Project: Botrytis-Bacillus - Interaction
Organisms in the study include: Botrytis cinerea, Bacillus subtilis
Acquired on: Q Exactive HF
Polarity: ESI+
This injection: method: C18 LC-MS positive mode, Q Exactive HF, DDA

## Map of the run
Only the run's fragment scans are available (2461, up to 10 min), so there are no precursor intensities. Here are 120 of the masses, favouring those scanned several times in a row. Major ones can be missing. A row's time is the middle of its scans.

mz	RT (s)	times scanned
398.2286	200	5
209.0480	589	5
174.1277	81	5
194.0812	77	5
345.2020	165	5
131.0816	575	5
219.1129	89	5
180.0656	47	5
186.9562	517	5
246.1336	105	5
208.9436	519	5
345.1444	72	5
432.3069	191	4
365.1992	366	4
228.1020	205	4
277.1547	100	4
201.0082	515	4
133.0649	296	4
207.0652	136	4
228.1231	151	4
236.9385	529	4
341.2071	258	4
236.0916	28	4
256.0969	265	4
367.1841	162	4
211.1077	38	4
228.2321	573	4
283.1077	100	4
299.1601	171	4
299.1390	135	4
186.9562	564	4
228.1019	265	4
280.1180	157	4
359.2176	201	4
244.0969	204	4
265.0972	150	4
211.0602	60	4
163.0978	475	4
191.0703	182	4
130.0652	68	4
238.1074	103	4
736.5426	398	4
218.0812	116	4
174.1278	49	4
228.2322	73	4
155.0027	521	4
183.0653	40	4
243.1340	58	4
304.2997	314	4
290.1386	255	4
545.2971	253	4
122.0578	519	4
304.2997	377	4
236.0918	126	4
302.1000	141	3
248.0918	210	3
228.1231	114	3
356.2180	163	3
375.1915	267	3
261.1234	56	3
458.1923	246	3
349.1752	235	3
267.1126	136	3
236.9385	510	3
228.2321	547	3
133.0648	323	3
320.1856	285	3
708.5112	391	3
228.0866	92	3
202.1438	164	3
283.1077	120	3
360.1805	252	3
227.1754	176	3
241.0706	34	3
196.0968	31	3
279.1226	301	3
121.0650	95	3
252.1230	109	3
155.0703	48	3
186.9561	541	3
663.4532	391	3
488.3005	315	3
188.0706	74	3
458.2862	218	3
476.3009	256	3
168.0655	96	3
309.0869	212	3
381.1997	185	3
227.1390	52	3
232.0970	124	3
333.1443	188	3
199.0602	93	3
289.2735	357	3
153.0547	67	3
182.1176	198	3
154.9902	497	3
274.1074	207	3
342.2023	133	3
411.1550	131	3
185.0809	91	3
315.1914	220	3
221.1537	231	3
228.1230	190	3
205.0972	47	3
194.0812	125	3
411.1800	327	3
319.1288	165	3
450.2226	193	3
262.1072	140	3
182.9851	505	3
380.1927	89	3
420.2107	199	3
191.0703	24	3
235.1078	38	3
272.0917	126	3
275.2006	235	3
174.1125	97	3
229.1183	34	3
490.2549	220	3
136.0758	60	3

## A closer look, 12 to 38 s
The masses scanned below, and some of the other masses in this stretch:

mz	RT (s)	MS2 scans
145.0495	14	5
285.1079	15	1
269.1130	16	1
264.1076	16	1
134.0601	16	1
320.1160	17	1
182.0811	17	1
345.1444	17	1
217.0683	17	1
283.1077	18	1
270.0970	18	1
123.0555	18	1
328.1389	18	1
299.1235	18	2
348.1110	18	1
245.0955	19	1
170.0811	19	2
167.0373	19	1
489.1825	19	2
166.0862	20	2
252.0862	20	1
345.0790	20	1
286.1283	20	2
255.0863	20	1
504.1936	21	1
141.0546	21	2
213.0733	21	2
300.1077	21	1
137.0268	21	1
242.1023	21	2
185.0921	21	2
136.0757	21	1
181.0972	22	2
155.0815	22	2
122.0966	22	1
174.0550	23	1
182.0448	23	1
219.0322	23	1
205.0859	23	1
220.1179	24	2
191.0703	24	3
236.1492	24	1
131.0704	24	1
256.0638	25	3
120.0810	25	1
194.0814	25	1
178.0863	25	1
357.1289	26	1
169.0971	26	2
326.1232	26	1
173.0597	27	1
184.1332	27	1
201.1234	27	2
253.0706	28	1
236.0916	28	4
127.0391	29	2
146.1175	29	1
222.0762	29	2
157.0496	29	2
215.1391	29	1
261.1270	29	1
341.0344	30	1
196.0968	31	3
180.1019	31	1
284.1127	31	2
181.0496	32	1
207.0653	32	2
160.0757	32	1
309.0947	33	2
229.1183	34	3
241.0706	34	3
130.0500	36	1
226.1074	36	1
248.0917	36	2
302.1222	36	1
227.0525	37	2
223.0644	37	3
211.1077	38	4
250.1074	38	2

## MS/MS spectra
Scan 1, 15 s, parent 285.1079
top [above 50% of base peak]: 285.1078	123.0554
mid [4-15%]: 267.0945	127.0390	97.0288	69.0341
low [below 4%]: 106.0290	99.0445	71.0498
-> C12H17N2O6+; most likely C12H17N2O6 as [M]+. No structure assigned.
Structure candidates for C12H17N2O6 [M]+, most likely first: NC(=O)c1ccc[n+](C2OC(CO)C(O)C(O)C2O)c1 (in silico): 0.13 | NC(=O)c1ccc[n+](CC2OC(O)C(O)C(O)C2O)c1 (in silico): 0.06 | not listed: 0.81
Peak formulas, by exact mass: 69.0341 C4H5O+ | 97.0288 C5H5O2+ | 123.0554 C6H7N2O+ | 127.0390 C6H7O3+ | 285.1078 C12H17N2O6+ precursor

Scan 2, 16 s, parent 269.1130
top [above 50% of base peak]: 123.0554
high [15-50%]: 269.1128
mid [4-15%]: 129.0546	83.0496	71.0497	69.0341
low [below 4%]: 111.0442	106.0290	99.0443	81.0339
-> C12H17N2O5+; most likely C12H17N2O5 as [M]+. No structure assigned.
Structure candidates for C12H17N2O5 [M]+, most likely first: NC(=O)c1ccc[n+](C2COC(CO)C(O)C2O)c1: 0.23 | NC(=O)c1ccc[n+](CC2OC(CO)C(O)C2O)c1 (in silico): 0.06 | not listed: 0.71
Peak formulas, by exact mass: 69.0341 C4H5O+ | 71.0497 C4H7O+ | 83.0496 C5H7O+ | 123.0554 C6H7N2O+ | 129.0546 C6H9O3+ | 269.1128 C12H17N2O5+ precursor

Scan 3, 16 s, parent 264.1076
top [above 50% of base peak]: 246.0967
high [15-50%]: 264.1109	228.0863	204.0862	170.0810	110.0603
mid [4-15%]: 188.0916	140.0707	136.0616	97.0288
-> C10H18NO7+; most likely C10H17NO7 as [M+H]+. No structure assigned.
Peak formulas, by exact mass: 97.0288 C5H5O2+ | 110.0603 C6H8NO+ | 136.0616 C4H10NO4+ | 140.0707 C7H10NO2+ | 170.0810 C8H12NO3+ | 188.0916 C8H14NO4+ | 204.0862 C8H14NO5+ | 228.0863 C10H14NO5+ | 264.1109 C10H18NO7+ precursor

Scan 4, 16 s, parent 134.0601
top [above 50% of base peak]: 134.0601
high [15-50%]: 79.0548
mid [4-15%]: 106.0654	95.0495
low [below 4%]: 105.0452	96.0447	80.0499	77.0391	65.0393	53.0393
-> The ion is C8H8NO+. May be an in-source fragment.
Peak formulas, by exact mass: 53.0393 C4H5+ | 65.0393 C5H5+ | 77.0391 C6H5+ | 79.0548 C6H7+ | 80.0499 C5H6N+ | 95.0495 C6H7O+ | 96.0447 C5H6NO+ | 106.0654 C7H8N+ | 134.0601 C8H8NO+ precursor

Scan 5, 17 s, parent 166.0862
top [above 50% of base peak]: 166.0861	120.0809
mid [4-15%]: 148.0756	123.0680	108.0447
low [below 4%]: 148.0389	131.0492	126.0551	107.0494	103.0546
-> C9H11NO2, seen as [M+H]+. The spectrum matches Phenylalanine, NC(Cc1ccccc1)C(=O)O (MSI level 2).
Peak formulas, by exact mass: 103.0546 C8H7+ | 107.0494 C7H7O+ | 120.0809 C8H10N+ | 131.0492 C9H7O+ | 166.0861 C9H12NO2+ precursor

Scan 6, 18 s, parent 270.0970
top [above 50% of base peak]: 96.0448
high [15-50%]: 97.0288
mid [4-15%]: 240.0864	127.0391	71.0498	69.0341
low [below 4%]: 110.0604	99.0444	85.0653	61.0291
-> Tentative composition C12H16NO6+.
Peak formulas, by exact mass: 69.0341 C4H5O+ | 71.0498 C4H7O+ | 96.0448 C5H6NO+ | 97.0288 C5H5O2+ | 127.0391 C6H7O3+ | 240.0864 C11H14NO5+

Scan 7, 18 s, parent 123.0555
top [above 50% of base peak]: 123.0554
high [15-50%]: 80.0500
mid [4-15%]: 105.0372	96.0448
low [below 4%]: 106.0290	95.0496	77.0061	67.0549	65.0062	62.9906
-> Nicotinamide, NC(=O)c1cccnc1; C6H6N2O, [M+H]+. No standard was run.
Structure candidates for C6H6N2O [M+H]+, most likely first: Nicotinamide, NC(=O)c1cccnc1: 0.96 | not listed: 0.04
Peak formulas, by exact mass: 67.0549 C5H7+ | 80.0500 C5H6N+ | 96.0448 C5H6NO+ | 106.0290 C6H4NO+ | 123.0554 C6H7N2O+ precursor

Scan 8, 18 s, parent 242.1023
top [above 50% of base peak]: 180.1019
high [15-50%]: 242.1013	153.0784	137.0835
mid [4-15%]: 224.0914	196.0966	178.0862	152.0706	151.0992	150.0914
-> C11H16NO5+; most likely C11H15NO5 as [M+H]+. No structure assigned.
Structure candidates for C11H15NO5 [M+H]+, most likely first: Cc1ncc(COC(=O)C(C)O)c(CO)c1O: 0.10 | COc1ncc(C(O)C(O)CC(=O)O)cc1C: 0.04 | Cc1ncc(CC(C)(O)C(=O)O)c(CO)c1O (in silico): 0.04 | not listed: 0.82
Peak formulas, by exact mass: 137.0835 C8H11NO+• | 150.0914 C9H12NO+ | 152.0706 C8H10NO2+ | 153.0784 C8H11NO2+• | 178.0862 C10H12NO2+ | 180.1019 C10H14NO2+ | 196.0966 C10H14NO3+ | 224.0914 C11H14NO4+ | 242.1013 C11H16NO5+ precursor

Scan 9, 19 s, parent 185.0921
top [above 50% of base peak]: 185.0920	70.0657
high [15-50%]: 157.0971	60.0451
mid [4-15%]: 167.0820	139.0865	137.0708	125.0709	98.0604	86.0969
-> The ion is C8H13N2O3+.
Structure candidates for C8H12N2O3 [M+H]+, most likely first: O=C1NC(CO)C(=O)N2CCCC12: 0.47 | not listed: 0.53
Peak formulas, by exact mass: 60.0451 C2H6NO+ | 70.0657 C4H8N+ | 86.0969 C5H12N+ | 98.0604 C5H8NO+ | 125.0709 C6H9N2O+ | 137.0708 C7H9N2O+ | 139.0865 C7H11N2O+ | 157.0971 C7H13N2O2+ | 167.0820 C8H11N2O2+ | 185.0920 C8H13N2O3+ precursor

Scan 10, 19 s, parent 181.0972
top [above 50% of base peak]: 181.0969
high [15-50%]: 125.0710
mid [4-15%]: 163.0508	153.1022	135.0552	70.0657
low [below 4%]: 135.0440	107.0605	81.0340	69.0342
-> The ion is C9H13N2O2+.
Peak formulas, by exact mass: 69.0342 C4H5O+ | 70.0657 C4H8N+ | 81.0340 C5H5O+ | 107.0605 C6H7N2+ | 125.0710 C6H9N2O+ | 135.0440 C8H7O2+ | 135.0552 C7H7N2O+ | 153.1022 C8H13N2O+ | 181.0969 C9H13N2O2+ precursor

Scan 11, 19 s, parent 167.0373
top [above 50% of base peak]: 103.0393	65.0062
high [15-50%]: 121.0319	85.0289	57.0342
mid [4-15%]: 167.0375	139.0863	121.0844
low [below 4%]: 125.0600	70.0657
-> C5H11O4S+; most likely C5H10O4S as [M+H]+. No structure assigned.
Structure candidates for C5H10O4S [M+H]+, most likely first: 2-hydroxy-4-methylsulfinylbutanoic acid, CS(=O)CCC(O)C(=O)O: 0.26 | not listed: 0.74
Peak formulas, by exact mass: 57.0342 C3H5O+ | 65.0062 CH5OS+ | 85.0289 C4H5O2+ | 103.0393 C4H7O3+ | 121.0319 C4H9O2S+ | 167.0375 C5H11O4S+ precursor

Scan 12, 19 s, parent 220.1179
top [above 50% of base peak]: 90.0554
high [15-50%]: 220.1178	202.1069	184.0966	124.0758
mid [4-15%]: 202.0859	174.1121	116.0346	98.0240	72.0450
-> [M+H]+, C9H17NO5, CC(C)(CO)C(O)C(=O)NCCC(=O)O, pantothenic acid [level 2].
Peak formulas, by exact mass: 72.0450 C3H6NO+ | 90.0554 C3H8NO2+ | 98.0240 C4H4NO2+ | 116.0346 C4H6NO3+ from *C(=O)NCCC(=O)O | 124.0758 C7H10NO+ | 174.1121 C8H16NO3+ | 184.0966 C9H14NO3+ | 202.1069 C9H16NO4+ | 220.1178 C9H18NO5+ precursor

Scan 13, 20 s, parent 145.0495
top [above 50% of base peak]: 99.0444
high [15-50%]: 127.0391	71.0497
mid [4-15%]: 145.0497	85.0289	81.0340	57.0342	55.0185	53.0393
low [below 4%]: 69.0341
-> The ion is C6H9O4+. May be an in-source fragment.
Peak formulas, by exact mass: 53.0393 C4H5+ | 55.0185 C3H3O+ | 57.0342 C3H5O+ | 71.0497 C4H7O+ | 81.0340 C5H5O+ | 85.0289 C4H5O2+ | 99.0444 C5H7O2+ | 127.0391 C6H7O3+ | 145.0497 C6H9O4+ precursor

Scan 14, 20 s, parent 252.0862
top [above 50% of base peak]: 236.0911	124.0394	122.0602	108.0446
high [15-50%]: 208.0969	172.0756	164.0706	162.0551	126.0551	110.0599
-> Mass differences fit CO2 to 208.0969. By mass alone: 172.0756 C11H10NO+, 126.0551 C6H8NO2+, 124.0394 C6H6NO2+, 122.0602 C7H8NO+, 110.0599 C6H8NO+, 108.0446 C6H6NO+.

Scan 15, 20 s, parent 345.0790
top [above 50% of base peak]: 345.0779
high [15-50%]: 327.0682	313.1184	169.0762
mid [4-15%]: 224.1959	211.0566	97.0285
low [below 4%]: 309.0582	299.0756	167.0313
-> Mass differences fit H2O to 327.0682. By mass alone: 97.0285 C5H5O2+.

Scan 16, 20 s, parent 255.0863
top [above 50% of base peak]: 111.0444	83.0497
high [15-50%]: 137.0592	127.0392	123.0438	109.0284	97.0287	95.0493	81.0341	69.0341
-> The ion is C12H15O6+.
Peak formulas, by exact mass: 69.0341 C4H5O+ | 81.0341 C5H5O+ | 83.0497 C5H7O+ | 95.0493 C6H7O+ | 97.0287 C5H5O2+ | 109.0284 C6H5O2+ | 111.0444 C6H7O2+ | 123.0438 C7H7O2+ | 127.0392 C6H7O3+ | 137.0592 C8H9O2+

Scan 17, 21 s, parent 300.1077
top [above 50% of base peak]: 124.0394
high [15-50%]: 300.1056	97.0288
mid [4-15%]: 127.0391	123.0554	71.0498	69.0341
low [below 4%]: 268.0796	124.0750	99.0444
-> The ion is C13H18NO7+.
Structure candidates for C13H17NO7 [M+H]+, most likely first: COC1OC(COC(=O)c2ccccn2)C(O)C(O)C1O: 0.07 | COC1OC(COC(=O)c2cccnc2)C(O)C(O)C1O (in silico): 0.04 | not listed: 0.89
Peak formulas, by exact mass: 69.0341 C4H5O+ | 71.0498 C4H7O+ | 97.0288 C5H5O2+ | 124.0394 C6H6NO2+ | 127.0391 C6H7O3+ | 300.1056 C13H18NO7+ precursor

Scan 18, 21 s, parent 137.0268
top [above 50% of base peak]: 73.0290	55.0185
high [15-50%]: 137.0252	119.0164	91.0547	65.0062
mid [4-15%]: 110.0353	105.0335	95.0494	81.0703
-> C4H9O3S+; most likely C4H8O3S as [M+H]+. No structure assigned. This spectrum alone may not be enough to confirm it.
Structure candidates for C4H8O3S [M+H]+, most likely first: 3-methylsulfinylpropanoic acid, C[S+]([O-])CCC(=O)O: 0.51 | not listed: 0.49
Peak formulas, by exact mass: 55.0185 C3H3O+ | 65.0062 CH5OS+ | 73.0290 C3H5O2+ | 119.0164 C4H7O2S+

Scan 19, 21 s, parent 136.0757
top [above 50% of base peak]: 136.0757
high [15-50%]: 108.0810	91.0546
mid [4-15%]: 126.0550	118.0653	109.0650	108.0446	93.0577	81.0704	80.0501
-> The ion is C8H10NO+.
Peak formulas, by exact mass: 80.0501 C5H6N+ | 81.0704 C6H9+ | 91.0546 C7H7+ | 93.0577 C6H7N+• | 108.0446 C6H6NO+ | 108.0810 C7H10N+ | 109.0650 C7H9O+ | 118.0653 C8H8N+ | 136.0757 C8H10NO+ precursor

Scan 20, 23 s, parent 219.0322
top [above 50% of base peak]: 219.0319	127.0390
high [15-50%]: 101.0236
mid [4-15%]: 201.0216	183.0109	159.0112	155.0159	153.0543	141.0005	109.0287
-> Tentative composition C8H11O5S+.
Peak formulas, by exact mass: 101.0236 C4H5O3+ | 109.0287 C6H5O2+ | 127.0390 C6H7O3+ | 141.0005 C6H5O2S+ | 153.0543 C8H9O3+ | 155.0159 C7H7O2S+ | 159.0112 C6H7O3S+ | 183.0109 C8H7O3S+ | 201.0216 C8H9O4S+ | 219.0319 C8H11O5S+ precursor

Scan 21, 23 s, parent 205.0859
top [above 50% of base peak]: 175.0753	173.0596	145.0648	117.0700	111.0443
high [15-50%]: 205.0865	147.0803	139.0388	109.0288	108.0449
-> The ion is C12H13O3+.
Peak formulas, by exact mass: 109.0288 C6H5O2+ | 111.0443 C6H7O2+ | 117.0700 C9H9+ | 139.0388 C7H7O3+ | 145.0648 C10H9O+ | 147.0803 C10H11O+ | 173.0596 C11H9O2+ | 175.0753 C11H11O2+ | 205.0865 C12H13O3+ precursor

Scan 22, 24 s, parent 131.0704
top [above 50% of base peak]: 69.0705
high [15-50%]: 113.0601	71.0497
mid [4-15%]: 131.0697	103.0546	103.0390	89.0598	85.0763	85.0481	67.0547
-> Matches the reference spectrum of Mevalolactone. Formula C6H10O3, ion [M+H]+, structure CC1(O)CCOC(=O)C1.
Peak formulas, by exact mass: 67.0547 C5H7+ | 69.0705 C5H9+ | 71.0497 C4H7O+ | 89.0598 C4H9O2+ | 103.0390 C4H7O3+ | 113.0601 C6H9O2+ | 131.0697 C6H11O3+ precursor

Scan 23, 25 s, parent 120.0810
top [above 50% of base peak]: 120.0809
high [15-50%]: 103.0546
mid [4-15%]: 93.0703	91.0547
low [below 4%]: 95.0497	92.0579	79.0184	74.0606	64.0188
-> The ion is C8H10N+.
Peak formulas, by exact mass: 91.0547 C7H7+ | 93.0703 C7H9+ | 103.0546 C8H7+ | 120.0809 C8H10N+ precursor

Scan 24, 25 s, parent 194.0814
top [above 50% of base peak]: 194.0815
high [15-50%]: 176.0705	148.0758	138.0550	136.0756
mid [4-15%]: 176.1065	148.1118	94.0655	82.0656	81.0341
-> The ion is C10H12NO3+.
Peak formulas, by exact mass: 81.0341 C5H5O+ | 82.0656 C5H8N+ | 94.0655 C6H8N+ | 136.0756 C8H10NO+ | 138.0550 C7H8NO2+ | 148.0758 C9H10NO+ | 176.0705 C10H10NO2+ | 194.0815 C10H12NO3+ precursor

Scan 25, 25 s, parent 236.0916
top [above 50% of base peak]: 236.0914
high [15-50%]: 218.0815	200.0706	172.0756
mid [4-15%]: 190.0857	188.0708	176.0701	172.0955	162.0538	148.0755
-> The ion is C12H14NO4+.
Peak formulas, by exact mass: 148.0755 C9H10NO+ | 172.0756 C11H10NO+ | 176.0701 C10H10NO2+ | 188.0708 C11H10NO2+ | 190.0857 C11H12NO2+ | 200.0706 C12H10NO2+ | 218.0815 C12H12NO3+ | 236.0914 C12H14NO4+ precursor

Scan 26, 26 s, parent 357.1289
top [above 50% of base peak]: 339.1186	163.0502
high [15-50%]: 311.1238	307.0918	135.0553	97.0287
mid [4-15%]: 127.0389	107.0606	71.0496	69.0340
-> Tentative composition C15H21N2O8+.
Peak formulas, by exact mass: 69.0340 C4H5O+ | 71.0496 C4H7O+ | 97.0287 C5H5O2+ | 107.0606 C6H7N2+ | 127.0389 C6H7O3+ | 135.0553 C7H7N2O+ | 163.0502 C8H7N2O2+ | 311.1238 C14H19N2O6+ | 339.1186 C15H19N2O7+

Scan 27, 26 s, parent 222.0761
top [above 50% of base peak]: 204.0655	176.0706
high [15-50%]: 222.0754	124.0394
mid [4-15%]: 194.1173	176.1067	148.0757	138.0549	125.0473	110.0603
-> C11H12NO4+; most likely C11H11NO4 as [M+H]+. No structure assigned.
Peak formulas, by exact mass: 110.0603 C6H8NO+ | 124.0394 C6H6NO2+ | 125.0473 C6H7NO2+• | 138.0549 C7H8NO2+ | 148.0757 C9H10NO+ | 176.0706 C10H10NO2+ | 204.0655 C11H10NO3+ | 222.0754 C11H12NO4+ precursor

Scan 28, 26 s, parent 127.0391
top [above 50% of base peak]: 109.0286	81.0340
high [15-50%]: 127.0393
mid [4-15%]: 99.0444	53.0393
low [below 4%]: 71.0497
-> The ion is C6H7O3+.
Peak formulas, by exact mass: 53.0393 C4H5+ | 81.0340 C5H5O+ | 99.0444 C5H7O2+ | 109.0286 C6H5O2+ | 127.0393 C6H7O3+ precursor

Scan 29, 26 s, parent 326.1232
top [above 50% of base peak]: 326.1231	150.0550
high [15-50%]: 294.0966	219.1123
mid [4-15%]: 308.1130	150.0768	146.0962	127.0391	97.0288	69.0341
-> The ion is C15H20NO7+.
Peak formulas, by exact mass: 69.0341 C4H5O+ | 97.0288 C5H5O2+ | 127.0391 C6H7O3+ | 146.0962 C10H12N+ | 150.0550 C8H8NO2+ | 150.0768 C5H12NO4+ | 308.1130 C15H18NO6+ | 326.1231 C15H20NO7+ precursor

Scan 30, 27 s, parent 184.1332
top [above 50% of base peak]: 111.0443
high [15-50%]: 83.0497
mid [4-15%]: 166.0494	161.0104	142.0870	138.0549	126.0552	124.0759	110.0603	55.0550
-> The ion is C10H18NO2+.
Peak formulas, by exact mass: 55.0550 C4H7+ | 83.0497 C5H7O+ | 110.0603 C6H8NO+ | 111.0443 C6H7O2+ | 124.0759 C7H10NO+ | 126.0552 C6H8NO2+ | 142.0870 C7H12NO2+

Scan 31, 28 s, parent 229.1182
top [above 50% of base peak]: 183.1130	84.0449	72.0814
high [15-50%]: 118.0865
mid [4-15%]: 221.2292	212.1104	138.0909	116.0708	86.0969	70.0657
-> The ion is C10H17N2O4+.
Structure candidates for C10H16N2O4 [M+H]+, most likely first: Pyroglutamylvaline, CC(C)C(NC(=O)C1CCC(=O)N1)C(=O)O: 0.29 | 3-(3,6-dioxo-5-propan-2-ylpiperazin-2-yl)propanoic acid, CC(C)C1NC(=O)C(CCC(=O)O)NC1=O: 0.07 | not listed: 0.64
Peak formulas, by exact mass: 70.0657 C4H8N+ | 72.0814 C4H10N+ | 84.0449 C4H6NO+ | 86.0969 C5H12N+ | 116.0708 C5H10NO2+ | 118.0865 C5H12NO2+ | 138.0909 C8H12NO+ | 183.1130 C9H15N2O2+

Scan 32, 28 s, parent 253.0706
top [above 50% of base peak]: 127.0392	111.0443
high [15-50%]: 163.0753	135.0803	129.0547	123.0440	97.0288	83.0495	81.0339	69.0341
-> Tentative composition C12H13O6+.
Peak formulas, by exact mass: 69.0341 C4H5O+ | 81.0339 C5H5O+ | 83.0495 C5H7O+ | 97.0288 C5H5O2+ | 111.0443 C6H7O2+ | 123.0440 C7H7O2+ | 127.0392 C6H7O3+ | 129.0547 C6H9O3+ | 135.0803 C9H11O+ | 163.0753 C10H11O2+

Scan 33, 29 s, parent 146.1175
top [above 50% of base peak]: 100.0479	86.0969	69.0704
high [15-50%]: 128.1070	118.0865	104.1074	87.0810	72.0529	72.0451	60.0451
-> The ion is C7H16NO2+.
Peak formulas, by exact mass: 60.0451 C2H6NO+ | 69.0704 C5H9+ | 72.0451 C3H6NO+ | 86.0969 C5H12N+ | 87.0810 C5H11O+ | 104.1074 C5H14NO+ | 118.0865 C5H12NO2+ | 128.1070 C7H14NO+

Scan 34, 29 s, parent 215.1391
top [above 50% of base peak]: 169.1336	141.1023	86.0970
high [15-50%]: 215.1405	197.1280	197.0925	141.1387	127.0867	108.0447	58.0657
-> C10H19N2O3+; most likely C10H18N2O3 as [M+H]+. No structure assigned.
Structure candidates for C10H18N2O3 [M+H]+, most likely first: CC(C)CC1NC(=O)C(C(C)O)NC1=O: 0.20 | 3-butan-2-yl-6-(1-hydroxyethyl)piperazine-2,5-dione, CCC(C)C1NC(=O)C(C(C)O)NC1=O (in silico): 0.08 | not listed: 0.72
Peak formulas, by exact mass: 58.0657 C3H8N+ | 86.0970 C5H12N+ | 108.0447 C6H6NO+ | 127.0867 C6H11N2O+ | 141.1023 C7H13N2O+ | 141.1387 C8H17N2+ | 169.1336 C9H17N2O+ | 197.1280 C10H17N2O2+ | 215.1405 C10H19N2O3+ precursor

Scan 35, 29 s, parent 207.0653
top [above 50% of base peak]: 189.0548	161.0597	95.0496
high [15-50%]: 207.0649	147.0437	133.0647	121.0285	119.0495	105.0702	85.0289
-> The ion is C11H11O4+.
Peak formulas, by exact mass: 85.0289 C4H5O2+ | 95.0496 C6H7O+ | 105.0702 C8H9+ | 119.0495 C8H7O+ | 121.0285 C7H5O2+ | 133.0647 C9H9O+ | 147.0437 C9H7O2+ | 161.0597 C10H9O2+ | 189.0548 C11H9O3+ | 207.0649 C11H11O4+ precursor

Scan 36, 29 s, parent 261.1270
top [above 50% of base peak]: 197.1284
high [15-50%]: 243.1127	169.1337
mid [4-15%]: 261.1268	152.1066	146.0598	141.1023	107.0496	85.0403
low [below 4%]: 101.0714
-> C11H21N2O3S+; most likely C11H20N2O3S as [M+H]+. No structure assigned.
Peak formulas, by exact mass: 85.0403 C3H5N2O+ | 107.0496 C7H7O+ | 141.1023 C7H13N2O+ | 146.0598 C9H8NO+ | 152.1066 C9H14NO+ | 169.1337 C9H17N2O+ | 197.1284 C10H17N2O2+ | 261.1268 C11H21N2O3S+ precursor

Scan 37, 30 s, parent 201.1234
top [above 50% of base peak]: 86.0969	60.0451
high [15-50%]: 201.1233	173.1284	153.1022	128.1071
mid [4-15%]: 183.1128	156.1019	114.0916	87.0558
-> C9H17N2O3+; most likely C9H16N2O3 as [M+H]+. No structure assigned. Class: Carboxylic acids and derivatives.
Peak formulas, by exact mass: 60.0451 C2H6NO+ | 86.0969 C5H12N+ | 87.0558 C3H7N2O+ | 114.0916 C6H12NO+ | 128.1071 C7H14NO+ | 153.1022 C8H13N2O+ | 156.1019 C8H14NO2+ | 173.1284 C8H17N2O2+ | 183.1128 C9H15N2O2+ | 201.1233 C9H17N2O3+ precursor

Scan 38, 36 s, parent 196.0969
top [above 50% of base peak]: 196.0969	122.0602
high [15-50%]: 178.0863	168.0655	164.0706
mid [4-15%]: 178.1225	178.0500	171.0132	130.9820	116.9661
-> The ion is C10H14NO3+.
Peak formulas, by exact mass: 122.0602 C7H8NO+ | 164.0706 C9H10NO2+ | 168.0655 C8H10NO3+ | 178.0863 C10H12NO2+ | 196.0969 C10H14NO3+ precursor

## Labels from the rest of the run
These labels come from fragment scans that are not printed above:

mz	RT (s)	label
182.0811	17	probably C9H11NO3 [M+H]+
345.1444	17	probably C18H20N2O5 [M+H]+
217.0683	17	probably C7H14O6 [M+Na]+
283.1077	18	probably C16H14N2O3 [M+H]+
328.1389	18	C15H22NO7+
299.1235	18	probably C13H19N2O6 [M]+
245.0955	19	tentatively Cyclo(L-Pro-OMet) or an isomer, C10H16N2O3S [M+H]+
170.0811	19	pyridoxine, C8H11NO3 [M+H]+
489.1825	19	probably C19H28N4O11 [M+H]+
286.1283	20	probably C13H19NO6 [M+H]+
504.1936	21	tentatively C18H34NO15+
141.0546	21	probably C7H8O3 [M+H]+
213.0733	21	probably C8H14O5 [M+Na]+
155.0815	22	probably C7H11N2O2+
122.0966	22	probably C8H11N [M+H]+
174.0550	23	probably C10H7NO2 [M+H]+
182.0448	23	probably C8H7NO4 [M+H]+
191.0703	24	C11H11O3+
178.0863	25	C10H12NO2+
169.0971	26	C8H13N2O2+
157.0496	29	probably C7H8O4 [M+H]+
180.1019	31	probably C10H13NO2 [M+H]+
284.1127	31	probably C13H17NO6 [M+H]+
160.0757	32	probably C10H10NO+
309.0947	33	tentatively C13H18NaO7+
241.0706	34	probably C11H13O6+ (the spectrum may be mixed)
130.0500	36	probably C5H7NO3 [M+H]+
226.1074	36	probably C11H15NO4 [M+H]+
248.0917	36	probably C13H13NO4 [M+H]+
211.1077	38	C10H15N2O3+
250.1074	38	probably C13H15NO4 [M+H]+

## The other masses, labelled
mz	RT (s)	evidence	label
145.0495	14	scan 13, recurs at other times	C6H9O4+ (perhaps background, or a peak's tail)
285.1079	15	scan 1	probably C12H17N2O6 [M]+
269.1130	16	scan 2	probably C12H17N2O5 [M]+
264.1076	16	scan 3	probably C10H17NO7 [M+H]+
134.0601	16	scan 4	C8H8NO+
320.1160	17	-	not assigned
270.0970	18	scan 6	tentatively C12H16NO6+
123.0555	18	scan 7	Nicotinamide, C6H6N2O [M+H]+
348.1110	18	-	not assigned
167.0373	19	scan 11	probably C5H10O4S [M+H]+
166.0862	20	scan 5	putatively Phenylalanine, C9H11NO2 [M+H]+
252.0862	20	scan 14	not assigned
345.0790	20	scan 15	not assigned
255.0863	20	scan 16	C12H15O6+
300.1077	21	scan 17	C13H18NO7+
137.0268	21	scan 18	probably C4H8O3S [M+H]+
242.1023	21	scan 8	probably C11H15NO5 [M+H]+
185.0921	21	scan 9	C8H13N2O3+
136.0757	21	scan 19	C8H10NO+
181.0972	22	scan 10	C9H13N2O2+
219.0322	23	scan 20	tentatively C8H11O5S+
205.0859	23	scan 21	C12H13O3+
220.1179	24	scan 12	putatively pantothenic acid, C9H17NO5 [M+H]+
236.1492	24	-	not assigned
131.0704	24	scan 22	putatively Mevalolactone, C6H10O3 [M+H]+
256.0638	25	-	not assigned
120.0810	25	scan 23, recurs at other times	C8H10N+ (perhaps background, or a peak's tail)
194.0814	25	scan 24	C10H12NO3+
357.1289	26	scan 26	tentatively C15H21N2O8+
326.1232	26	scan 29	C15H20NO7+
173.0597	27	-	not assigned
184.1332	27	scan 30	C10H18NO2+
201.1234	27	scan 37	probably C9H16N2O3 [M+H]+
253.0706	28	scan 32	tentatively C12H13O6+
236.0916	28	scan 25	C12H14NO4+
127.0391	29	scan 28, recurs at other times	C6H7O3+ (perhaps background, or a peak's tail)
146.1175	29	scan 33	C7H16NO2+
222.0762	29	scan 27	probably C11H11NO4 [M+H]+
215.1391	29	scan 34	probably C10H18N2O3 [M+H]+
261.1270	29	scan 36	probably C11H20N2O3S [M+H]+
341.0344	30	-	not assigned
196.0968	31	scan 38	C10H14NO3+
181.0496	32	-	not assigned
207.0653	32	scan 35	C11H11O4+
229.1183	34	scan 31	C10H17N2O4+
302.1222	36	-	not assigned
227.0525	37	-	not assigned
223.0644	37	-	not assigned